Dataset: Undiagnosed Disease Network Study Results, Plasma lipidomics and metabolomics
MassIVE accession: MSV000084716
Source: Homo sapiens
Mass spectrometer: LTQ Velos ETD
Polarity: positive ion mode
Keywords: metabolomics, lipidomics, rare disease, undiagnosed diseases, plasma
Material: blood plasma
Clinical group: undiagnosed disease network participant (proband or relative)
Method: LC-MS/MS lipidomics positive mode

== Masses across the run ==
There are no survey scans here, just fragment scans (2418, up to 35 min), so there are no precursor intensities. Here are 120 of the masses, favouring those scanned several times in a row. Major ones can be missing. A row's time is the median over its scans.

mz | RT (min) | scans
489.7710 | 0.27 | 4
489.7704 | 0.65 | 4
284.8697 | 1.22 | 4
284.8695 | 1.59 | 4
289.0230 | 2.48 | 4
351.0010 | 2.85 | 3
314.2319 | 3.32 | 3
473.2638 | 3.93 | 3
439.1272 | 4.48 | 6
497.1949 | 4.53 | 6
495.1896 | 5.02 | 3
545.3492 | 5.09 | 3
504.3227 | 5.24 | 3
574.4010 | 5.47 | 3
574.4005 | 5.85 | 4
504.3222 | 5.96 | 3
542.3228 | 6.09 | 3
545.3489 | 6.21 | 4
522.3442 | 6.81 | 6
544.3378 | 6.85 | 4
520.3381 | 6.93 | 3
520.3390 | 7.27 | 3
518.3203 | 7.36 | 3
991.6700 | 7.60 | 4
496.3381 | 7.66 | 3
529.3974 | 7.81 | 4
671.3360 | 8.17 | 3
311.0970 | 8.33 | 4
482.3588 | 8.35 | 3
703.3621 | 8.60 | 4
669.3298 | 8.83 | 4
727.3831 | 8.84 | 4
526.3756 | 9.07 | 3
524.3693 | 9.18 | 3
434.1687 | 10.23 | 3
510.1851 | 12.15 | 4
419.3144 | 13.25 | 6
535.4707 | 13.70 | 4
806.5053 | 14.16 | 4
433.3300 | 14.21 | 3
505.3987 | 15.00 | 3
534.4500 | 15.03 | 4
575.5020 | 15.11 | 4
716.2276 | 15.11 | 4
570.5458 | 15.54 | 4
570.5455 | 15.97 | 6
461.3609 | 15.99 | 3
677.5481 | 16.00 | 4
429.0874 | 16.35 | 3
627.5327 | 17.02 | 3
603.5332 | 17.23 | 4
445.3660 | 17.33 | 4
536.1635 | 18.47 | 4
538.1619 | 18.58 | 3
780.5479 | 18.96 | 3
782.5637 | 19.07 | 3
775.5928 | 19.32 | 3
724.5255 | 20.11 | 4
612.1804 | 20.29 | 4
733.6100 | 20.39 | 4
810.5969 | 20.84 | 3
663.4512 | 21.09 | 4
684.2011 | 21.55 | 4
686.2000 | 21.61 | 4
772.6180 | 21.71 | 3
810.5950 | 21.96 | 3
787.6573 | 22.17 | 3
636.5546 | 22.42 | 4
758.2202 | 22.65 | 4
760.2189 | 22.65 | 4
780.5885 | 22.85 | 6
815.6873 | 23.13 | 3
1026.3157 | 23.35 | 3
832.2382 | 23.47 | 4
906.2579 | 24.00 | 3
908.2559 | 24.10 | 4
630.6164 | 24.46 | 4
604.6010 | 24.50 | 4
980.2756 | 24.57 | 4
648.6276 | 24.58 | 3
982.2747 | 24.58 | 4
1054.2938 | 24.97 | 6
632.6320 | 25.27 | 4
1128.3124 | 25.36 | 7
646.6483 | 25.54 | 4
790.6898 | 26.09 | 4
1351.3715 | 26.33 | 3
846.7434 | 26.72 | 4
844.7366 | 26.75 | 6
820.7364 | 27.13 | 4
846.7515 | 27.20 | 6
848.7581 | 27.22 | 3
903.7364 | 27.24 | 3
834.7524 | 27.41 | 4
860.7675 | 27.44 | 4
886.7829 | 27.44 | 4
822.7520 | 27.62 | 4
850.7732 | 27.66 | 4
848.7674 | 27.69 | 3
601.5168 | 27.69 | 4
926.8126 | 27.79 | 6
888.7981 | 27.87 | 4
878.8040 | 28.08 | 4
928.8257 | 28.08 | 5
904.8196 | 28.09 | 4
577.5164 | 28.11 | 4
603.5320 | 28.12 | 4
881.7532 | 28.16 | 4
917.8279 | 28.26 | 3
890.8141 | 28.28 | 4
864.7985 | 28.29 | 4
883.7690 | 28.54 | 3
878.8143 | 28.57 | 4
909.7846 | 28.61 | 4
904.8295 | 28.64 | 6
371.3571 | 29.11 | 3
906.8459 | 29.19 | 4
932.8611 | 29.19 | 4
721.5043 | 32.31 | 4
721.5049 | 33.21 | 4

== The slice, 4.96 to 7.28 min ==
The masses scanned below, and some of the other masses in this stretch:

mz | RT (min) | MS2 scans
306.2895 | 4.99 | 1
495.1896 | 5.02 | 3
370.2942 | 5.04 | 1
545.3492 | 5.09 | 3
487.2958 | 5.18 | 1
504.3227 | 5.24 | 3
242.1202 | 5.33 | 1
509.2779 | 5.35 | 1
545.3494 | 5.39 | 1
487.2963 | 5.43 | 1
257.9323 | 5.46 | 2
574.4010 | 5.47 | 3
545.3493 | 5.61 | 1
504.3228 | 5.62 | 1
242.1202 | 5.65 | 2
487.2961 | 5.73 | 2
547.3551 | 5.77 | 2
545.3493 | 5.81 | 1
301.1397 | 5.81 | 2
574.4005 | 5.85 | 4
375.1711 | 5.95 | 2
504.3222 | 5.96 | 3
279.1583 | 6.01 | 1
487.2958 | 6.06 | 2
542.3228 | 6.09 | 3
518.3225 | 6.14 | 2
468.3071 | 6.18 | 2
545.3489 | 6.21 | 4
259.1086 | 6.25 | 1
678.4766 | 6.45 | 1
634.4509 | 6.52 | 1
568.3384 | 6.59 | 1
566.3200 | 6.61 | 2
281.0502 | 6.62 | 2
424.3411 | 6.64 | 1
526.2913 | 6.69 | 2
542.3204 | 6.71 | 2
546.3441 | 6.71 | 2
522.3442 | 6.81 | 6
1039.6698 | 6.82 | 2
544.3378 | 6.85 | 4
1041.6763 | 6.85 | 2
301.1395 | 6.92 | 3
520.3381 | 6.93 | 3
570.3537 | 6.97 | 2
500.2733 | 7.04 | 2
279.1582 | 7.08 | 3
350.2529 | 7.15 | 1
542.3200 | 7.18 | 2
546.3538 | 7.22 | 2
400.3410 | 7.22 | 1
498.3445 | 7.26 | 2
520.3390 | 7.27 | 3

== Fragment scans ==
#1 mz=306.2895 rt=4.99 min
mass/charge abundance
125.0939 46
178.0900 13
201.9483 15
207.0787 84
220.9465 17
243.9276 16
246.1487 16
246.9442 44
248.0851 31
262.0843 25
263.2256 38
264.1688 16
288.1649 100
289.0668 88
No annotation.

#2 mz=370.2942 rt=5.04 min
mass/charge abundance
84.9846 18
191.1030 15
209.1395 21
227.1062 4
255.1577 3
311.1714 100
The ion is C21H40NO4+. A better scan would help confirm this. Some main peaks are unassigned, so the spectrum may be mixed.

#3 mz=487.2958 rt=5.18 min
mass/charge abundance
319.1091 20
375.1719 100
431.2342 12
Tentatively CC(C)(C)c1cc2c(c(C(C)(C)C)c1)OP(=O)(O)Oc1c(cc(C(C)(C)C)cc1C(C)(C)C)C2 (C29H43O4P, [M+H]+).
Annotated peaks:
  319.1091 C17H20O4P+
  375.1719 C21H28O4P+
  431.2342 C25H36O4P+ loss of C4H8
Ranked candidates for C29H43O4P [M+H]+:
  CC(C)(C)c1cc2c(c(C(C)(C)C)c1)OP(=O)(O)Oc1c(cc(C(C)(C)C)cc1C(C)(C)C)C2 0.54
  CC(C)(C)c1ccc2c(C(C)(C)C)c1Cc1c(C(C)(C)C)ccc(c1C(C)(C)C)OP(=O)(O)O2 0.04
  COP1(=O)Oc2c(cc(C(C)(C)C)cc2C(C)(C)C)-c2cc(C(C)(C)C)cc(C(C)(C)C)c2O1 0.04
  CC(C)(C)c1cc2c(c(C(C)(C)C)c1)Cc1c(cc(C(C)(C)C)cc1C(C)(C)C)OP(=O)(O)O2 0.04
  something else 0.34

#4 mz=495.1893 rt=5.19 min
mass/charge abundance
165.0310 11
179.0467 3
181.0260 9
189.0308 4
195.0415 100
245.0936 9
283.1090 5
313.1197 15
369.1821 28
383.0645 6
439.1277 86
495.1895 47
Tentative formulas, best first: C21H37O9P2+ 0.86. Top candidate: [M+H]+ of C21H36O9P2. Assuming C21H37O9P2+: fragment formulas: 439.1277 C17H29O9P2+, 383.0645 C13H21O9P2+, 369.1821 C19H30O5P+, 313.1197 C15H22O5P+, 283.1090 C14H20O4P+, 245.0936 C11H18O4P+, 195.0415 C6H12O5P+, 189.0308 C7H10O4P+, 181.0260 C5H10O5P+, 165.0310 C5H10O4P+. Mass differences fit C4H8 to 439.1277.

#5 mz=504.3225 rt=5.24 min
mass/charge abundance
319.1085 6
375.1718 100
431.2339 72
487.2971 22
Appears at about the same time as scan 3, and the two masses fit one molecule, C29H43O4P, as [M+H]+ there and [M+NH4]+ here. That would make the ion C29H47NO4P+.
Annotated peaks:
  319.1085 C17H20O4P+
  375.1718 C21H28O4P+
  431.2339 C25H36O4P+ loss of C4H11N
  487.2971 C29H44O4P+ loss of NH3
Ranked candidates for C29H43O4P [M+NH4]+:
  CC(C)(C)c1cc2c(c(C(C)(C)C)c1)OP(=O)(O)Oc1c(cc(C(C)(C)C)cc1C(C)(C)C)C2 0.47
  something else 0.53

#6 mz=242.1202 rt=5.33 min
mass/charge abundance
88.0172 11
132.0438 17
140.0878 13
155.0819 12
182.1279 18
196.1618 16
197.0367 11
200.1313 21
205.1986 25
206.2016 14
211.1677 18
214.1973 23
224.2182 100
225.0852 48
Not annotated.

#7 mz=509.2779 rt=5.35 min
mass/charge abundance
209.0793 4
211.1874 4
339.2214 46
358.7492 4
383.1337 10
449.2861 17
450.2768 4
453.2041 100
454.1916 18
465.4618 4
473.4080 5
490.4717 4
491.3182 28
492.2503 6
The ion is C29H43NaO4P+. This ion alone may not settle the call.

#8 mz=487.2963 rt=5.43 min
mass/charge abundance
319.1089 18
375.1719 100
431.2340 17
Tentatively CC(C)(C)c1cc2c(c(C(C)(C)C)c1)OP(=O)(O)Oc1c(cc(C(C)(C)C)cc1C(C)(C)C)C2 (C29H43O4P, [M+H]+). Likely class: Organic phosphoric acids and derivatives.
Annotated peaks:
  319.1089 C17H20O4P+
  375.1719 C21H28O4P+
  431.2340 C25H36O4P+ loss of C4H8
Ranked candidates for C29H43O4P [M+H]+:
  CC(C)(C)c1cc2c(c(C(C)(C)C)c1)OP(=O)(O)Oc1c(cc(C(C)(C)C)cc1C(C)(C)C)C2 0.53
  CC(C)(C)c1ccc2c(C(C)(C)C)c1Cc1c(C(C)(C)C)ccc(c1C(C)(C)C)OP(=O)(O)O2 0.04
  COP1(=O)Oc2c(cc(C(C)(C)C)cc2C(C)(C)C)-c2cc(C(C)(C)C)cc(C(C)(C)C)c2O1 0.04
  CC(C)(C)c1cc2c(c(C(C)(C)C)c1)Cc1c(cc(C(C)(C)C)cc1C(C)(C)C)OP(=O)(O)O2 0.04
  something else 0.35

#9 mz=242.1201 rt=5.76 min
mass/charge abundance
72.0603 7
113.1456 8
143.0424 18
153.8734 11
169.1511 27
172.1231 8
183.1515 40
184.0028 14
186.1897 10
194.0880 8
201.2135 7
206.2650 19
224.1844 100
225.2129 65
Tentative composition C12H20NO2S+. A better scan would help confirm this. Some main peaks are unassigned, so the spectrum may be mixed.

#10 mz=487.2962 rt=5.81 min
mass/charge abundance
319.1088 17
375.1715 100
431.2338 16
Tentatively CC(C)(C)c1cc2c(c(C(C)(C)C)c1)OP(=O)(O)Oc1c(cc(C(C)(C)C)cc1C(C)(C)C)C2 (C29H43O4P, [M+H]+). Likely class: Organic phosphoric acids and derivatives.
Annotated peaks:
  319.1088 C17H20O4P+
  375.1715 C21H28O4P+
  431.2338 C25H36O4P+ loss of C4H8
Ranked candidates for C29H43O4P [M+H]+:
  CC(C)(C)c1cc2c(c(C(C)(C)C)c1)OP(=O)(O)Oc1c(cc(C(C)(C)C)cc1C(C)(C)C)C2 0.54
  CC(C)(C)c1ccc2c(C(C)(C)C)c1Cc1c(C(C)(C)C)ccc(c1C(C)(C)C)OP(=O)(O)O2 0.04
  COP1(=O)Oc2c(cc(C(C)(C)C)cc2C(C)(C)C)-c2cc(C(C)(C)C)cc(C(C)(C)C)c2O1 0.04
  CC(C)(C)c1cc2c(c(C(C)(C)C)c1)Cc1c(cc(C(C)(C)C)cc1C(C)(C)C)OP(=O)(O)O2 0.04
  something else 0.34

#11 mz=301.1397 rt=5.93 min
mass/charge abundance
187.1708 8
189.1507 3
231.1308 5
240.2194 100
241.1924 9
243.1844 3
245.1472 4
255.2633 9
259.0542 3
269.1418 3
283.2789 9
Tentative composition C16H22NaO4+. A better scan would help confirm this.

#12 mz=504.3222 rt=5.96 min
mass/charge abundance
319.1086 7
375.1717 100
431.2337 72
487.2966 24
Tentative composition C29H47NO4P+.
Annotated peaks:
  319.1086 C17H20O4P+
  375.1717 C21H28O4P+
  431.2337 C25H36O4P+ loss of C4H11N
  487.2966 C29H44O4P+ loss of NH3
Ranked candidates for C29H43O4P [M+NH4]+:
  CC(C)(C)c1cc2c(c(C(C)(C)C)c1)OP(=O)(O)Oc1c(cc(C(C)(C)C)cc1C(C)(C)C)C2 0.47
  something else 0.53

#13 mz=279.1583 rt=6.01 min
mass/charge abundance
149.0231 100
Tentatively Dibutyl phthalate, CCCCOC(=O)c1ccccc1C(=O)OCCCC or a related isomer (C16H22O4, [M+H]+).
Annotated peaks:
  149.0231 C8H5O3+

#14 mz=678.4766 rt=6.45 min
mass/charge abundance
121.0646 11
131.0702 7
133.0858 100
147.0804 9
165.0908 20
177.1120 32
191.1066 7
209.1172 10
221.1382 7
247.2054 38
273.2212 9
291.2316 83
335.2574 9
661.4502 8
Tentatively CCCCCCCCCc1ccc(OCCOCCOCCOCCOCCOCCOCCOCCOCCOCCO)cc1 or a related isomer (C35H64O11, [M+NH4]+).
Annotated peaks:
  121.0646 C8H9O+
  131.0702 C6H11O3+
  133.0858 C6H13O3+
  147.0804 C10H11O+
  165.0908 C10H13O2+
  177.1120 C8H17O4+
  191.1066 C12H15O2+
  209.1172 C12H17O3+
  221.1382 C10H21O5+
  247.2054 C17H27O+
  273.2212 C19H29O+
  291.2316 C19H31O2+
  335.2574 C21H35O3+
  661.4502 C35H65O11+ loss of NH3
Ranked candidates for C35H64O11 [M+NH4]+:
  CCCCCCCCCc1ccc(OCCOCCOCCOCCOCCOCCOCCOCCOCCOCCO)cc1 0.34
  CC(C)CC(C)CC(C)c1ccc(OCCOCCOCCOCCOCCOCCOCCOCCOCCOCCO)cc1 0.06
  CCC(C)CCC(CC)c1ccc(OCCOCCOCCOCCOCCOCCOCCOCCOCCOCCO)cc1 0.06
  CCCCCCC(C)(C)c1ccc(OCCOCCOCCOCCOCCOCCOCCOCCOCCOCCO)cc1 0.04
  CC(C)CCCCCCc1ccc(OCCOCCOCCOCCOCCOCCOCCOCCOCCOCCO)cc1 0.03
  something else 0.47

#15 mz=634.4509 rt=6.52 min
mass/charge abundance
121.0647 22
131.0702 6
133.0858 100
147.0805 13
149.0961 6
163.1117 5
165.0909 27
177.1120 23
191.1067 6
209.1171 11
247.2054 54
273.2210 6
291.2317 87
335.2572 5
Tentatively Nonoxynol-9, CCCCCCCCCc1ccc(OCCOCCOCCOCCOCCOCCOCCOCCOCCO)cc1 (C33H60O10, [M+NH4]+). Likely class: Phenol ethers.
Annotated peaks:
  121.0647 C8H9O+
  131.0702 C6H11O3+
  133.0858 C6H13O3+
  147.0805 C10H11O+
  149.0961 C10H13O+
  163.1117 C11H15O+
  165.0909 C10H13O2+
  177.1120 C8H17O4+
  191.1067 C12H15O2+
  209.1171 C12H17O3+
  247.2054 C17H27O+
  273.2210 C19H29O+
  291.2317 C19H31O2+
  335.2572 C21H35O3+
Ranked candidates for C33H60O10 [M+NH4]+:
  Nonoxynol-9, CCCCCCCCCc1ccc(OCCOCCOCCOCCOCCOCCOCCOCCOCCO)cc1 0.52
  CCC(C)CCC(CC)c1ccc(OCCOCCOCCOCCOCCOCCOCCOCCOCCO)cc1 0.07
  CCC(C)CC(C)(CC)c1ccc(OCCOCCOCCOCCOCCOCCOCCOCCOCCO)cc1 0.06
  CCCCCCC(C)(C)c1ccc(OCCOCCOCCOCCOCCOCCOCCOCCOCCO)cc1 0.05
  something else 0.30

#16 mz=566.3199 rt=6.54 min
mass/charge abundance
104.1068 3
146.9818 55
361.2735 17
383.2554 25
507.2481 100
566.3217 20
Probably LPC 20:4, C28H50NO7P, as [M+Na]+.
Annotated peaks:
  146.9818 C2H5NaO4P+
  361.2735 C23H37O3+
  507.2481 C25H41NaO7P+ loss of C3H9N
  566.3217 precursor

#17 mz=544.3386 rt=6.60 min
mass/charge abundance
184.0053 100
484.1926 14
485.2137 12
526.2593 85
Tentative composition C28H51NO7P+. A better scan would help confirm this. Some main peaks are unassigned, so the spectrum may be mixed.

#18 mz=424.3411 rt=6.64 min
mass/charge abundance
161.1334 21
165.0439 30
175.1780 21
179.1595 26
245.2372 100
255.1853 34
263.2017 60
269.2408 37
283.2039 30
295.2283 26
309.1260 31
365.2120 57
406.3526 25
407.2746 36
Tentative composition C25H46NO4+. A better scan would help confirm this.

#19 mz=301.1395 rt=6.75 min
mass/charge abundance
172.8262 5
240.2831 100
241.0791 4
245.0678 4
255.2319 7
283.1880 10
Tentative composition C16H22NaO4+. A better scan would help confirm this.

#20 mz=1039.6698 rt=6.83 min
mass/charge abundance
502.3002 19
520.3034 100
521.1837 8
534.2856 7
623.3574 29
Tentative composition C52H101N2O14P2+. A better scan would help confirm this. Some main peaks are unassigned, so the spectrum may be mixed.

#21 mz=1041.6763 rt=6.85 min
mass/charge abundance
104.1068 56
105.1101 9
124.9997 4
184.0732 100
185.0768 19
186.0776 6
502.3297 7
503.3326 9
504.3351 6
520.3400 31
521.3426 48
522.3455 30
Tentative composition C52H101N2O14P2+. What was isolated is the M+2 isotope of that ion.

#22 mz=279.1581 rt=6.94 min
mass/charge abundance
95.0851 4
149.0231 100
Tentatively Dibutyl phthalate, CCCCOC(=O)c1ccccc1C(=O)OCCCC or a related isomer (C16H22O4, [M+H]+).
Annotated peaks:
  149.0231 C8H5O3+

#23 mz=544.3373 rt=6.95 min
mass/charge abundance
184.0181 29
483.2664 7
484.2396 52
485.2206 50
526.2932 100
Tentative composition C28H51NO7P+. A better scan would help confirm this. Some main peaks are unassigned, so the spectrum may be mixed.

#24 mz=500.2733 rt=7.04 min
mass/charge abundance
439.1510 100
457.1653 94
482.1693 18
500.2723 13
The ion is C23H44NNaO7P+. A better scan would help confirm this. Some main peaks are unassigned, so the spectrum may be mixed.

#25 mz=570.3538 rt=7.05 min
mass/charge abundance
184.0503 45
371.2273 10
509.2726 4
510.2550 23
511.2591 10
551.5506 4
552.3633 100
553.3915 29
Tentative composition C30H53NO7P+. A better scan would help confirm this. Some main peaks are unassigned, so the spectrum may be mixed.

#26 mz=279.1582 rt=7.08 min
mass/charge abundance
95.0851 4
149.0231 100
Tentatively Dibutyl phthalate, CCCCOC(=O)c1ccccc1C(=O)OCCCC or a related isomer (C16H22O4, [M+H]+). Likely class: Benzene and substituted derivatives.
Annotated peaks:
  149.0231 C8H5O3+

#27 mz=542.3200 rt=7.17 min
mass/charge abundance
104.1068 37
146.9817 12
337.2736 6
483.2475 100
Ion C26H50NNaO7P+, likely [M+Na]+ of C26H50NO7P; structure open. Likely class: Glycerophospholipids.
Annotated peaks:
  104.1068 C5H14NO+
  146.9817 C2H5NaO4P+
  337.2736 C21H37O3+
  483.2475 C23H41NaO7P+ loss of C3H9N

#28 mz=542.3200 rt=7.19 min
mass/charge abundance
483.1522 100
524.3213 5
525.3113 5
The ion is C26H50NNaO7P+. A better scan would help confirm this. Some main peaks are unassigned, so the spectrum may be mixed.

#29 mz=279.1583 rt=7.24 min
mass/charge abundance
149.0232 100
Tentatively Dibutyl phthalate, CCCCOC(=O)c1ccccc1C(=O)OCCCC or a related isomer (C16H22O4, [M+H]+).
Annotated peaks:
  149.0232 C8H5O3+

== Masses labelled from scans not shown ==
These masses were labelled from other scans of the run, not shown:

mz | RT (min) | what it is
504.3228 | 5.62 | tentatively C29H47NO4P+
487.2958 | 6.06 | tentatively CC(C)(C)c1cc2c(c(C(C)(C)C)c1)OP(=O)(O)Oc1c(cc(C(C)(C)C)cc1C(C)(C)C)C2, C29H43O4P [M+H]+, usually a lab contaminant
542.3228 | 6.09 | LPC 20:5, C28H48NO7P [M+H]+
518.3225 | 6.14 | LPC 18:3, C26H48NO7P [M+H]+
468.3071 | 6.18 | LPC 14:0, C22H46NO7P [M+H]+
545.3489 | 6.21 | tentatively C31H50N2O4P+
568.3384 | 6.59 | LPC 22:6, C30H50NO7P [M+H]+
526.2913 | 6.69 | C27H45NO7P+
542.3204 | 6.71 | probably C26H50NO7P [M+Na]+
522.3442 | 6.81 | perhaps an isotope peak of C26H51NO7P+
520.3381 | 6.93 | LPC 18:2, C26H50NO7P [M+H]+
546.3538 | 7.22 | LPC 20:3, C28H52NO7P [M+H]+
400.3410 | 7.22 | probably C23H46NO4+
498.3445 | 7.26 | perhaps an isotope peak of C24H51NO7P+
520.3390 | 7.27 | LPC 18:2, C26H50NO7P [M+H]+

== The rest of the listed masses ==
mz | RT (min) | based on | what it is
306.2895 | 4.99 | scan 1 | unknown
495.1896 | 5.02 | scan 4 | unknown
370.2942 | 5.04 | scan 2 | probably C21H40NO4+ (the spectrum may be mixed)
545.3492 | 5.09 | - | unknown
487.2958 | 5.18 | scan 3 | tentatively CC(C)(C)c1cc2c(c(C(C)(C)C)c1)OP(=O)(O)Oc1c(cc(C(C)(C)C)cc1C(C)(C)C)C2, C29H43O4P [M+H]+, usually a lab contaminant
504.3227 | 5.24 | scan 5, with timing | probably [M+NH4]+ of the molecule that gives 487.2958 (C29H43O4P), usually a lab contaminant
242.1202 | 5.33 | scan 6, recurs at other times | unknown (perhaps background, or a peak's tail)
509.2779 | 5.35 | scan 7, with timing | probably [M+Na]+ of the molecule that gives 487.2963 (C29H43O4P), usually a lab contaminant
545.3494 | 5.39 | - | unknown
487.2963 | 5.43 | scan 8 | tentatively CC(C)(C)c1cc2c(c(C(C)(C)C)c1)OP(=O)(O)Oc1c(cc(C(C)(C)C)cc1C(C)(C)C)C2, C29H43O4P [M+H]+, usually a lab contaminant
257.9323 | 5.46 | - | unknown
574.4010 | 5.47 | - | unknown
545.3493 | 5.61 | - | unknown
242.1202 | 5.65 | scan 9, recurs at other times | tentatively C12H20NO2S+ (the spectrum may be mixed) (perhaps background, or a peak's tail)
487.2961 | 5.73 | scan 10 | tentatively CC(C)(C)c1cc2c(c(C(C)(C)C)c1)OP(=O)(O)Oc1c(cc(C(C)(C)C)cc1C(C)(C)C)C2, C29H43O4P [M+H]+, usually a lab contaminant
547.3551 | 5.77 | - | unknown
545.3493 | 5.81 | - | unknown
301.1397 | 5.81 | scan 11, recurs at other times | tentatively C16H22NaO4+ (perhaps background, or a peak's tail)
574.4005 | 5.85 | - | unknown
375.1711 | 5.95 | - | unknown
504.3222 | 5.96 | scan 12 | tentatively C29H47NO4P+
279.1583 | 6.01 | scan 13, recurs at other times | tentatively Dibutyl phthalate or an isomer, C16H22O4 [M+H]+, usually a lab contaminant (perhaps background, or a peak's tail)
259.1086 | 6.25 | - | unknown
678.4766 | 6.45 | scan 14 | tentatively CCCCCCCCCc1ccc(OCCOCCOCCOCCOCCOCCOCCOCCOCCOCCO)cc1 or an isomer, C35H64O11 [M+NH4]+, usually a lab contaminant
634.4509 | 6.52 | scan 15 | tentatively Nonoxynol-9, C33H60O10 [M+NH4]+, usually a lab contaminant
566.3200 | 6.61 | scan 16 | likely LPC 20:4, C28H50NO7P [M+Na]+
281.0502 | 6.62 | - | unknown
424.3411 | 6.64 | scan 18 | tentatively C25H46NO4+
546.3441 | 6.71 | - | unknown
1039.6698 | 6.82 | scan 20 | tentatively C52H101N2O14P2+ (the spectrum may be mixed)
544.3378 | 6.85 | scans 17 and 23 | tentatively C28H51NO7P+ (the spectrum may be mixed)
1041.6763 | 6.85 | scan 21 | perhaps an isotope peak of C52H101N2O14P2+
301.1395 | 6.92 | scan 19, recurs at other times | tentatively C16H22NaO4+ (perhaps background, or a peak's tail)
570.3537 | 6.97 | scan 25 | tentatively C30H53NO7P+ (the spectrum may be mixed)
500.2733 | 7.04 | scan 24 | probably C23H44NNaO7P+ (the spectrum may be mixed)
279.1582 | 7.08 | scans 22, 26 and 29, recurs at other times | tentatively Dibutyl phthalate or an isomer, C16H22O4 [M+H]+, usually a lab contaminant (perhaps background, or a peak's tail)
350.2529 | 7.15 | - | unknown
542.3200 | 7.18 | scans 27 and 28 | probably C26H50NO7P [M+Na]+

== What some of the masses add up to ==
- At 5.18 min, 2 masses probably come from one molecule, tentatively CC(C)(C)c1cc2c(c(C(C)(C)C)c1)OP(=O)(O)Oc1c(cc(C(C)(C)C)cc1C(C)(C)C)C2 (C29H43O4P), usually a lab contaminant: 487.2958 [M+H]+ and 504.3227 [M+NH4]+.
- At 5.43 min, 2 masses probably come from one molecule, tentatively CC(C)(C)c1cc2c(c(C(C)(C)C)c1)OP(=O)(O)Oc1c(cc(C(C)(C)C)cc1C(C)(C)C)C2 (C29H43O4P), usually a lab contaminant: 487.2963 [M+H]+ and 509.2779 [M+Na]+.